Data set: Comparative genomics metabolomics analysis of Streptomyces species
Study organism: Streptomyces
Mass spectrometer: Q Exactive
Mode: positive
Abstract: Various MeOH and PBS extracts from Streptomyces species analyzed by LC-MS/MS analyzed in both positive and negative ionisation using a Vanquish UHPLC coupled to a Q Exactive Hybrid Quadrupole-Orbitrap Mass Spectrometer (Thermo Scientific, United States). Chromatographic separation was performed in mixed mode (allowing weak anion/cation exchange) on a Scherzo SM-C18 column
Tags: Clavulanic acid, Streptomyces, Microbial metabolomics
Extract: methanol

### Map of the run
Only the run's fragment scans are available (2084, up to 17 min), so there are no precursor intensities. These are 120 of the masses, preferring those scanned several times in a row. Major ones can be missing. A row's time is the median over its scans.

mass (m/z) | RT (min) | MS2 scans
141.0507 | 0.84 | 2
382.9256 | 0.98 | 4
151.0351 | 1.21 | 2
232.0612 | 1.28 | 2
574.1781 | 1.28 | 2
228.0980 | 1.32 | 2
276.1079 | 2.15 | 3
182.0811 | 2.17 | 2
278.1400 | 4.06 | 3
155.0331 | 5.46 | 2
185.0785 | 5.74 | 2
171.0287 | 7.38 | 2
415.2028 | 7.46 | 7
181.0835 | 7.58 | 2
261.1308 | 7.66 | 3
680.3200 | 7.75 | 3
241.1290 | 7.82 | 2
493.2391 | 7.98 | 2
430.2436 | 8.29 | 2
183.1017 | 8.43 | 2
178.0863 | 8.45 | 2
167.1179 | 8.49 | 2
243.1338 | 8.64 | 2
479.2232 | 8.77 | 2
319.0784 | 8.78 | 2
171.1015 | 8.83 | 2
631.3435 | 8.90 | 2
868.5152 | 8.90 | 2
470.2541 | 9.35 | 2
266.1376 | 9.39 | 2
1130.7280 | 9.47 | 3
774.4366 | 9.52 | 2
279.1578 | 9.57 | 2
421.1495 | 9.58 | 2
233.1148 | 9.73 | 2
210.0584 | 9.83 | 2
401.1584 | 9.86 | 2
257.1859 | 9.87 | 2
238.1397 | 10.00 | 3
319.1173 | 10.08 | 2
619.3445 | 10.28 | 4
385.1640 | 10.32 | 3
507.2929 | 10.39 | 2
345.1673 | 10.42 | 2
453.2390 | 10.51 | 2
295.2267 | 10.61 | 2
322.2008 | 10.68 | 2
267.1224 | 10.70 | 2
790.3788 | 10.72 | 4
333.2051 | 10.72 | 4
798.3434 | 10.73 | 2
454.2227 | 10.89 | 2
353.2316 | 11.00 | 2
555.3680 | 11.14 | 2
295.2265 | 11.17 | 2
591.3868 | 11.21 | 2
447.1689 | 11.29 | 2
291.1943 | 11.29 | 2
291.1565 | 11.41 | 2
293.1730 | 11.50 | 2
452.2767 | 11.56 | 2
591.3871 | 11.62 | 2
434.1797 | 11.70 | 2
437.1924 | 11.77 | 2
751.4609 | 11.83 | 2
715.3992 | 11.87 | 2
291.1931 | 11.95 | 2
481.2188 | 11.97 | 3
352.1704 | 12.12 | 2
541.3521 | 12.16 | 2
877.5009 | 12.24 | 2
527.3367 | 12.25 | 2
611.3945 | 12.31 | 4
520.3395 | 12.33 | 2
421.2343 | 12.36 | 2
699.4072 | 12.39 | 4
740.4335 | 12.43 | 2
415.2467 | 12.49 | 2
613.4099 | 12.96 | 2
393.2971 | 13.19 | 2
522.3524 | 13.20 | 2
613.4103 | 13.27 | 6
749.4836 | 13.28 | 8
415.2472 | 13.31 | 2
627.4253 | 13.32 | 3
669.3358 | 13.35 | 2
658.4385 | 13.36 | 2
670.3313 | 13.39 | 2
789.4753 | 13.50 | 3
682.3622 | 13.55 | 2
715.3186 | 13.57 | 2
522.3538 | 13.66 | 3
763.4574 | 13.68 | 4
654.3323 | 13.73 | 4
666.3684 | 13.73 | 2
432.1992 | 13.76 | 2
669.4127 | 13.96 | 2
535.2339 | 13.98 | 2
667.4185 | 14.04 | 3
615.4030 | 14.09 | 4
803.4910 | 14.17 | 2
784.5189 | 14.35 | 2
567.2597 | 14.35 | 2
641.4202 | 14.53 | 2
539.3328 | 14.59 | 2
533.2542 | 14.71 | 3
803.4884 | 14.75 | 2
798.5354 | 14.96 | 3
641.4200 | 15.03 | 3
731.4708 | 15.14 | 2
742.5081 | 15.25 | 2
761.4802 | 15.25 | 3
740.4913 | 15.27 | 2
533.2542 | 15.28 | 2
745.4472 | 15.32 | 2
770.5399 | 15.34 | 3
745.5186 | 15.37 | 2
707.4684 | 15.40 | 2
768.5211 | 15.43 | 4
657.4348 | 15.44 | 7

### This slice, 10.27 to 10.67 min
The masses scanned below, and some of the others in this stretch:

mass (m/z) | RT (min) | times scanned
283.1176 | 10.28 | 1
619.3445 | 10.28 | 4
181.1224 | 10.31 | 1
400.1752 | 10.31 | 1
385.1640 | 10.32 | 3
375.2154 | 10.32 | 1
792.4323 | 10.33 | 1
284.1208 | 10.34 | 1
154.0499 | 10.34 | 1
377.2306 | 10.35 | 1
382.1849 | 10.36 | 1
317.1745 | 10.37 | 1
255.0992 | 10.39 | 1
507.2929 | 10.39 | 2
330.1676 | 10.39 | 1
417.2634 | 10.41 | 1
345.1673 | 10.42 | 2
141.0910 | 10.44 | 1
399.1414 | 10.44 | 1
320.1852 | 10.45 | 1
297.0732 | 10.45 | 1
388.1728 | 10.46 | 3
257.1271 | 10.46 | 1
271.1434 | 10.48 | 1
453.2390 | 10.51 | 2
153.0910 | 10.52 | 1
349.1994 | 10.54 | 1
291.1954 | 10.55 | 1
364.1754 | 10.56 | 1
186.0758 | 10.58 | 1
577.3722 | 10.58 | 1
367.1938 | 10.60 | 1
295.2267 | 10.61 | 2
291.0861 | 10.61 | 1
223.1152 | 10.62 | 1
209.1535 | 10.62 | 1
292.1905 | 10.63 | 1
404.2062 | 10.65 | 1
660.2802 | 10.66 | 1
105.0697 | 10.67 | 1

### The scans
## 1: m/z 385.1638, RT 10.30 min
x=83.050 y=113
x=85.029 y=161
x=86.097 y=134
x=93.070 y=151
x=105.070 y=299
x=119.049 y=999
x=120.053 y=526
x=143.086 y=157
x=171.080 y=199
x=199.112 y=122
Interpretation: Small ions: 171.080 C12H11O+, 143.086 C11H11+, 105.070 C8H9+, 93.070 C7H9+, 85.029 C4H5O2+. Formula: undetermined. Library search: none.

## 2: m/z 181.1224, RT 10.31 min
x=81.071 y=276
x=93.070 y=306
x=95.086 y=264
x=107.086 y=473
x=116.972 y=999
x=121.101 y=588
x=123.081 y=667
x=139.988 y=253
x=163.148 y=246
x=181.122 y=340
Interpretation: Precursor loses C2H4O2 to 121.101. Small ions: 123.081 C8H11O+, 121.101 C9H13+, 107.086 C8H11+, 93.070 C7H9+, 81.071 C6H9+. Formula: undetermined. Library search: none.

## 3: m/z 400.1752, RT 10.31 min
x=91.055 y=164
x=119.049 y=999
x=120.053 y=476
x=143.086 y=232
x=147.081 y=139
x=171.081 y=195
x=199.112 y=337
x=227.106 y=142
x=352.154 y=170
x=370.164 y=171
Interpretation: Assigned ions: 199.112 C14H15O+, 171.081 C12H11O+, 143.086 C11H11+, 119.049 C8H7O+. Best ion formula, uncertain: C22H26NO6+. Estimated probability 0.63.

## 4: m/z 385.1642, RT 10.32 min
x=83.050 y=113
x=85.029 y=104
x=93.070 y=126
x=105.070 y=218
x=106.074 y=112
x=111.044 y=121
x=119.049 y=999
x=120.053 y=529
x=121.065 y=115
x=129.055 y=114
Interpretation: Ion C22H25O6+, likely [M+H]+ of C22H24O6; structure open. A better scan would help confirm this. Estimated probability 0.86.

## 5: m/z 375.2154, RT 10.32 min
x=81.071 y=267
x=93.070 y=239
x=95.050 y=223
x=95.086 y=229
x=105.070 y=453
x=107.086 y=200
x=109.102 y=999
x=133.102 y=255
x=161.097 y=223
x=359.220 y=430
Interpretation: Assigned product ions: 109.102 C8H13+, 105.070 C8H9+, 81.071 C6H9+. Best ion formula, uncertain: C22H31O5+. Estimated probability 0.74.

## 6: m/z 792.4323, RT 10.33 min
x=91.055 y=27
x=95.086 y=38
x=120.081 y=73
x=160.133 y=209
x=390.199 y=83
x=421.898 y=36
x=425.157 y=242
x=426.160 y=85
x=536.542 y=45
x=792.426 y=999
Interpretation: Best ion formula, uncertain: C41H58N7O9+. A better scan would help confirm this. Estimated probability 0.74.

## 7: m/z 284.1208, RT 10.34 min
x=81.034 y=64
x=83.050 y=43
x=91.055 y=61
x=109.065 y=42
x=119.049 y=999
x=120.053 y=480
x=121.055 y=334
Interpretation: Ion C14H19O6+, likely [M+H]+ of C14H18O6; structure open. What was isolated is the M+1 isotope of that ion. Estimated probability 0.77.

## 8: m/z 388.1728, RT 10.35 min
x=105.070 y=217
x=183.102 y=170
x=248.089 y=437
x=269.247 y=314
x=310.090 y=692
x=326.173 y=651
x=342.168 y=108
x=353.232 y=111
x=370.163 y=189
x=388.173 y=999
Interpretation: Precursor loses H2O to 370.163, CH2O2 to 342.168. Assigned ions: 326.173 C18H25NNaO3+, 248.089 C11H15NNaO4+. Ion C19H27NNaO6+, likely [M+Na]+ of C19H27NO6; structure open. Estimated probability 0.92.
Chance of each structure for C19H27NO6 [M+Na]+: Harzianic acid, CCCC=CC=CC(O)=C1C(=O)C(CC(O)(C(=O)O)C(C)C)N(C)C1=O, p=0.44; CCCC=CC=CC(O)=C1C(=O)NC(CC(O)(C(=O)O)C(C)CC)C1=O (in silico), p=0.03; something else, p=0.53

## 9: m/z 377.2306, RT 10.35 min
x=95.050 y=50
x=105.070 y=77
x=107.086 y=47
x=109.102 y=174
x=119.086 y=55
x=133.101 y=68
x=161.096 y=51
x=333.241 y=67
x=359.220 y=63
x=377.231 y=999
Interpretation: Precursor loses H2O to 359.220. Best ion formula, uncertain: C22H33O5+. Estimated probability 0.60.

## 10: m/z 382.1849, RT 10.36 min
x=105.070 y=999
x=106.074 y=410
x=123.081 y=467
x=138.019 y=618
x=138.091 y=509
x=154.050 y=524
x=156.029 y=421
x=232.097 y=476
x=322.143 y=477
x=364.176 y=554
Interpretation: Precursor loses H2O to 364.176. Fragments: 364.176 C19H26NO6+, 138.019 C6H4NO3+, 105.070 C8H9+. Ion C19H28NO7+, likely [M+H]+ of C19H27NO7; structure open. Estimated probability 0.75.

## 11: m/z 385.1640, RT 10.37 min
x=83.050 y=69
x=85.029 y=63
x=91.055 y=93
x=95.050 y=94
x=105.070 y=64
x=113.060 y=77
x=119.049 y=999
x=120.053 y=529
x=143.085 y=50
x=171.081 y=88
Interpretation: Ion C22H25O6+, likely [M+H]+ of C22H24O6; structure open. A better scan would help confirm this. Estimated probability 0.84.

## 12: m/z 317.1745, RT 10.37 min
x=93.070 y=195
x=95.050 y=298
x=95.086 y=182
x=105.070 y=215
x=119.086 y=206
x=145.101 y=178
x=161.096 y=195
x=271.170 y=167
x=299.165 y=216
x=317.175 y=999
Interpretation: Assigned product ions: 299.165 C19H23O3+, 105.070 C8H9+, 95.050 C6H7O+. The ion is C19H25O4+. Estimated probability 1.00.

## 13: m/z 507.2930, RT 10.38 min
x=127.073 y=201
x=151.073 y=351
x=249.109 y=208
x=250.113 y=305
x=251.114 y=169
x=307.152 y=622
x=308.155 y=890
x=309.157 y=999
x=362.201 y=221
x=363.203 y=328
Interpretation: Formula: undetermined. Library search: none.

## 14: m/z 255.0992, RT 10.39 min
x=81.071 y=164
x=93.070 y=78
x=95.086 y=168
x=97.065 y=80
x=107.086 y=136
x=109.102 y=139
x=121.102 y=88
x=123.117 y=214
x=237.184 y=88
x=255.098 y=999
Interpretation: Small ions: 121.102 C9H13+, 109.102 C8H13+, 107.086 C8H11+, 95.086 C7H11+, 81.071 C6H9+. Candidate ion formulas, none certain: C9H20O6P+, score 0.48; C14H16NaO3+, score 0.09. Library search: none.

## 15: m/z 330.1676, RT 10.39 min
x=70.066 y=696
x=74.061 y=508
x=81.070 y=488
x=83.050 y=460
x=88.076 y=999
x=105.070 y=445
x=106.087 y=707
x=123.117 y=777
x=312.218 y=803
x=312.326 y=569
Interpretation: Ion C17H25NNaO4+, likely [M+Na]+ of C17H25NO4; structure open. This ion alone may not settle the call. Estimated probability 0.72.

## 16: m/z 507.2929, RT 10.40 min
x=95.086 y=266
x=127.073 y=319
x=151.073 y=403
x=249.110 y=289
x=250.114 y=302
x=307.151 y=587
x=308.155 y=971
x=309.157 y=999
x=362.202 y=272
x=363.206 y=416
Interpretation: Formula: undetermined. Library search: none.

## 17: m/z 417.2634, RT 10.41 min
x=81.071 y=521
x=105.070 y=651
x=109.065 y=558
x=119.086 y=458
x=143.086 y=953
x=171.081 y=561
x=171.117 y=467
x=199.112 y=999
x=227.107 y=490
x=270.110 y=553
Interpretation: Peaks explained: 199.112 C14H15O+, 143.086 C11H11+. The ion is C25H37O5+. Estimated probability 1.00.

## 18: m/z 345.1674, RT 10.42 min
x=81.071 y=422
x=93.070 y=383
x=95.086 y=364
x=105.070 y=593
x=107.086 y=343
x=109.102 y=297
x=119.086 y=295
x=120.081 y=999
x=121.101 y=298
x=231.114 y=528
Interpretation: Small ions: 120.081 C8H10N+, 105.070 C8H9+, 95.086 C7H11+, 93.070 C7H9+, 81.071 C6H9+. Possible markers: 120.081 (phenylalanine immonium). Formula: undetermined. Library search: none.

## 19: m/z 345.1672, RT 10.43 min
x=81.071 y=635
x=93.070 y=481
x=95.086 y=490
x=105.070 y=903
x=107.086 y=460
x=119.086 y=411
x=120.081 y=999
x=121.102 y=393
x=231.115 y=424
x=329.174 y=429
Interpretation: Small ions: 120.081 C8H10N+, 105.070 C8H9+, 95.086 C7H11+, 93.070 C7H9+, 81.071 C6H9+. Possible markers: 120.081 (phenylalanine immonium). Formula: undetermined. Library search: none.

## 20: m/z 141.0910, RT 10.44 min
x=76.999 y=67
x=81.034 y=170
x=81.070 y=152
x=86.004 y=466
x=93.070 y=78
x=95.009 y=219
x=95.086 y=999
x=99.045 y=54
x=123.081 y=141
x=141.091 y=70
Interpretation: Precursor loses H2O to 123.081, CH2O2 to 95.086, C2H4O2 to 81.070. Assigned ions: 123.081 C8H11O+, 95.086 C7H11+, 81.070 C6H9+, 81.034 C5H5O+. Ion C8H13O2+, likely [M+H]+ of C8H12O2; structure open. Estimated probability 0.87.

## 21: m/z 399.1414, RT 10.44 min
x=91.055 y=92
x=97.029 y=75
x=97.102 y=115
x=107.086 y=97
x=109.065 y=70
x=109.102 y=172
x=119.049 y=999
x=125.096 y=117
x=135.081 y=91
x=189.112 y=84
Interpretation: Small ions: 125.096 C8H13O+, 109.102 C8H13+, 107.086 C8H11+, 97.102 C7H13+, 91.055 C7H7+. Candidate ion formulas, none certain: C20H24NaO7+, score 0.43. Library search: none.

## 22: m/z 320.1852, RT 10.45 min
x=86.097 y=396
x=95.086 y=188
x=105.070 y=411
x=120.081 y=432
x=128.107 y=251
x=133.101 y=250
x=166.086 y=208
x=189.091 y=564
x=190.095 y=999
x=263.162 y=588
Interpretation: Peaks explained: 189.091 C12H13O2+, 120.081 C8H10N+. Ion C18H26NO4+, likely [M+H]+ of C18H25NO4; structure open. Estimated probability 0.96. Likely class: Carboxylic acids and derivatives.

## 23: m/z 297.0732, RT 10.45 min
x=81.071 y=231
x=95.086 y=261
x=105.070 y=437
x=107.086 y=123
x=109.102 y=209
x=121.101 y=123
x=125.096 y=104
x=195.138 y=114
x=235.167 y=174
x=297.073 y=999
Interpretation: Fragment formulas: 105.070 C8H9+, 95.086 C7H11+. Ion C15H14NaO5+, likely [M+Na]+ of C15H14O5; structure open. Estimated probability 0.78.

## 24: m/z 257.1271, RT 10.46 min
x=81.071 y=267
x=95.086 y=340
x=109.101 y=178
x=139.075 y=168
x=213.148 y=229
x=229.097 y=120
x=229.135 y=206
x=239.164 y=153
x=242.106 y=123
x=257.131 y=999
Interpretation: Precursor loses C2H4 to 229.097. Small ions: 109.101 C8H13+, 95.086 C7H11+, 81.071 C6H9+. Formula: undetermined. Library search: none.

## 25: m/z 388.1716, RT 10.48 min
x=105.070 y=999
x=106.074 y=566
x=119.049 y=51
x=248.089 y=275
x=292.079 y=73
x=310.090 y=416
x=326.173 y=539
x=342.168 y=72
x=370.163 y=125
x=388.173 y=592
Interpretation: Precursor loses H2O to 370.163. Best ion formula, uncertain: C19H27NNaO6+. Possibly formed in the source. Estimated probability 0.68.

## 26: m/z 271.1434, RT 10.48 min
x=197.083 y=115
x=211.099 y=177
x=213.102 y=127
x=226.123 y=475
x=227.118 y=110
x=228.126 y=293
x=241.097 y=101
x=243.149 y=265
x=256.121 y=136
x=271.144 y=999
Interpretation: Peaks explained: 243.149 C15H19N2O+, 241.097 C14H13N2O2+, 227.118 C14H15N2O+, 226.123 C15H16NO+, 213.102 C13H13N2O+. Ion C16H19N2O2+, likely [M+H]+ of C16H18N2O2; structure open. Estimated probability 0.95.

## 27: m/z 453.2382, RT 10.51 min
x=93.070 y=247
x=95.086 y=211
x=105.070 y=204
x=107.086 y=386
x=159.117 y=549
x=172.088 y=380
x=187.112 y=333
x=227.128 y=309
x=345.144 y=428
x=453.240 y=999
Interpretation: The ion is C26H33N2O5+. A better scan would help confirm this. Estimated probability 0.90.

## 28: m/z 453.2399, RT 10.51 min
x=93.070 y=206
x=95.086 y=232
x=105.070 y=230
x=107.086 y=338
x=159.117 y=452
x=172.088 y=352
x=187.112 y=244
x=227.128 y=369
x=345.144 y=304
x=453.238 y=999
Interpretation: Best ion formula, uncertain: C26H33N2O5+. A better scan would help confirm this. Estimated probability 0.84.

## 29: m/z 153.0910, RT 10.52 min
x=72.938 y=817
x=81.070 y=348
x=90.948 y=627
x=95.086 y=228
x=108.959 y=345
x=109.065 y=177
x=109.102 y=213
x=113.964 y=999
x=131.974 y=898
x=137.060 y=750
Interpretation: Precursor loses CO2 to 109.102. Fragment formulas: 137.060 C8H9O2+, 109.102 C8H13+, 109.065 C7H9O+, 95.086 C7H11+, 81.070 C6H9+. The ion is C9H13O2+. Some main peaks are unassigned, so the spectrum may be mixed.

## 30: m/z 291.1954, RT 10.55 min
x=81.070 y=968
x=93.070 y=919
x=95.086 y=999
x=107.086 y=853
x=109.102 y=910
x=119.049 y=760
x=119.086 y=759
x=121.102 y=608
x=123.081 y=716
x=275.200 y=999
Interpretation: Fragment formulas: 95.086 C7H11+, 81.070 C6H9+. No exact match. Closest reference: FA 18:2;O3 ([M+H-2H2O]+ 293.2111), shifted by -2.0157 (-H2). Ion formula C18H27O3+. Treat the relationship as a lead only.

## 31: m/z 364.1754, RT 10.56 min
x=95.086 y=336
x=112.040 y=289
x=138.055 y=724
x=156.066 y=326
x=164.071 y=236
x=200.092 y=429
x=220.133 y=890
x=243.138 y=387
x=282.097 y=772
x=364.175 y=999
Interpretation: Fragments: 282.097 C13H16NO6+, 220.133 C13H18NO2+. The ion is C19H26NO6+. Estimated probability 0.99.

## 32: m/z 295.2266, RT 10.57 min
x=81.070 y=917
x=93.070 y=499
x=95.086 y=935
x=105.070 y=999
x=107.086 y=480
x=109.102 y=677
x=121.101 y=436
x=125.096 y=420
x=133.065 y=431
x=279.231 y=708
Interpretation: Fragment formulas: 105.070 C8H9+, 95.086 C7H11+, 81.070 C6H9+. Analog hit: FA 18:2;O | [M+H-H2O]+ | delta +15.9949 | +O. Ion formula C18H31O3+. The scaffold is a hypothesis.

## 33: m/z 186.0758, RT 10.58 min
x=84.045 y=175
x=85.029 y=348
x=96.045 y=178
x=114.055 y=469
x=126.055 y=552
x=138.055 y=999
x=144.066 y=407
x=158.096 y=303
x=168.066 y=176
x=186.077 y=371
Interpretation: The ion is C8H12NO4+. Estimated probability 1.00.

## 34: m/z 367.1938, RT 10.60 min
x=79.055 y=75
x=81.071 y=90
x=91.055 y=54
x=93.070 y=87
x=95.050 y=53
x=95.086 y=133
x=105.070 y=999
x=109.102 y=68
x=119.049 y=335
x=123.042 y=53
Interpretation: Candidate ion formulas, none certain: C20H31O4S+, score 0.50. Assuming C20H31O4S+: peaks explained: 119.049 C8H7O+, 105.070 C8H9+, 95.086 C7H11+, 81.071 C6H9+. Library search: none.

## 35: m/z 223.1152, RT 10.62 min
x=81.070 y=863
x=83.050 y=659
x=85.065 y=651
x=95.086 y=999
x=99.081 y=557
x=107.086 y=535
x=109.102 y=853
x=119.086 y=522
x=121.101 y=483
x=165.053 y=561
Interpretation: Candidate ion formulas, none certain: C13H19OS+, score 0.68. Assuming C13H19OS+: peaks explained: 109.102 C8H13+, 99.081 C6H11O+, 95.086 C7H11+, 85.065 C5H9O+, 83.050 C5H7O+, 81.070 C6H9+. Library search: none.

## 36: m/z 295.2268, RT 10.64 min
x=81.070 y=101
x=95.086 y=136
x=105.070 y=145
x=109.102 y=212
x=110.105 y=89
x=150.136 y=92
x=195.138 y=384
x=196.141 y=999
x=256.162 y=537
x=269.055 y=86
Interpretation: Assigned product ions: 195.138 C12H19O2+, 109.102 C8H13+. Ion C18H31O3+, likely [M+H]+ of C18H30O3; structure open. Some main peaks are unassigned, so the spectrum may be mixed.

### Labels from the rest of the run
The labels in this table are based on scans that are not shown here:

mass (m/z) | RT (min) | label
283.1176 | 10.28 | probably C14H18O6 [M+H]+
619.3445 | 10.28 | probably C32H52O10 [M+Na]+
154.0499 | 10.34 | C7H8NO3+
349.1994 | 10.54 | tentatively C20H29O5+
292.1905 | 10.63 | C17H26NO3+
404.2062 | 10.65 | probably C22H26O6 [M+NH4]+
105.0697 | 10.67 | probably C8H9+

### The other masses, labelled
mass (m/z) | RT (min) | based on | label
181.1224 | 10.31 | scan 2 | unassigned
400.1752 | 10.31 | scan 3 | tentatively C22H26NO6+
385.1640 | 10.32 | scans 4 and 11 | probably C22H24O6 [M+H]+
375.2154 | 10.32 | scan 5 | tentatively C22H31O5+
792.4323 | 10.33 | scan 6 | tentatively C41H58N7O9+
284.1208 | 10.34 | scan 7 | perhaps an isotope peak of C14H19O6+
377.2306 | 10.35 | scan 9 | tentatively C22H33O5+
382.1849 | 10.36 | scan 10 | probably C19H27NO7 [M+H]+
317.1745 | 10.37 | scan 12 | C19H25O4+
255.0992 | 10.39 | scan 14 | unassigned
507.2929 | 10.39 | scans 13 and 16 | unassigned
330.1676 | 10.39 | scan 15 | probably C17H25NO4 [M+Na]+
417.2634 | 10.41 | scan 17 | C25H37O5+
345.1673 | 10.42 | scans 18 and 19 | unassigned
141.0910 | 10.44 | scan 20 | probably C8H12O2 [M+H]+
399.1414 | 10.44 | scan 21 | unassigned
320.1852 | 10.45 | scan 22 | probably C18H25NO4 [M+H]+
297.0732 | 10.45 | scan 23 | probably C15H14O5 [M+Na]+
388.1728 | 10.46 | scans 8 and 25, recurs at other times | probably C19H27NO6 [M+Na]+ (perhaps background, or a peak's tail)
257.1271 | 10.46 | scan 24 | unassigned
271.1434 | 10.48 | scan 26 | probably C16H18N2O2 [M+H]+
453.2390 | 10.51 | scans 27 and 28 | probably C26H33N2O5+
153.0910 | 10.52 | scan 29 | probably C9H13O2+ (the spectrum may be mixed)
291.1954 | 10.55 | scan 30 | C18H27O3+
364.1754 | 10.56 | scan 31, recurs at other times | C19H26NO6+ (perhaps background, or a peak's tail)
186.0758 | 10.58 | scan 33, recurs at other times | C8H12NO4+ (perhaps background, or a peak's tail)
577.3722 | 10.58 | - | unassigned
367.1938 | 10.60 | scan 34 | unassigned
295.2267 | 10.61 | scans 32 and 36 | probably C18H30O3 [M+H]+ (the spectrum may be mixed)
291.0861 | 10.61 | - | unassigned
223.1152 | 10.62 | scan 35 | unassigned
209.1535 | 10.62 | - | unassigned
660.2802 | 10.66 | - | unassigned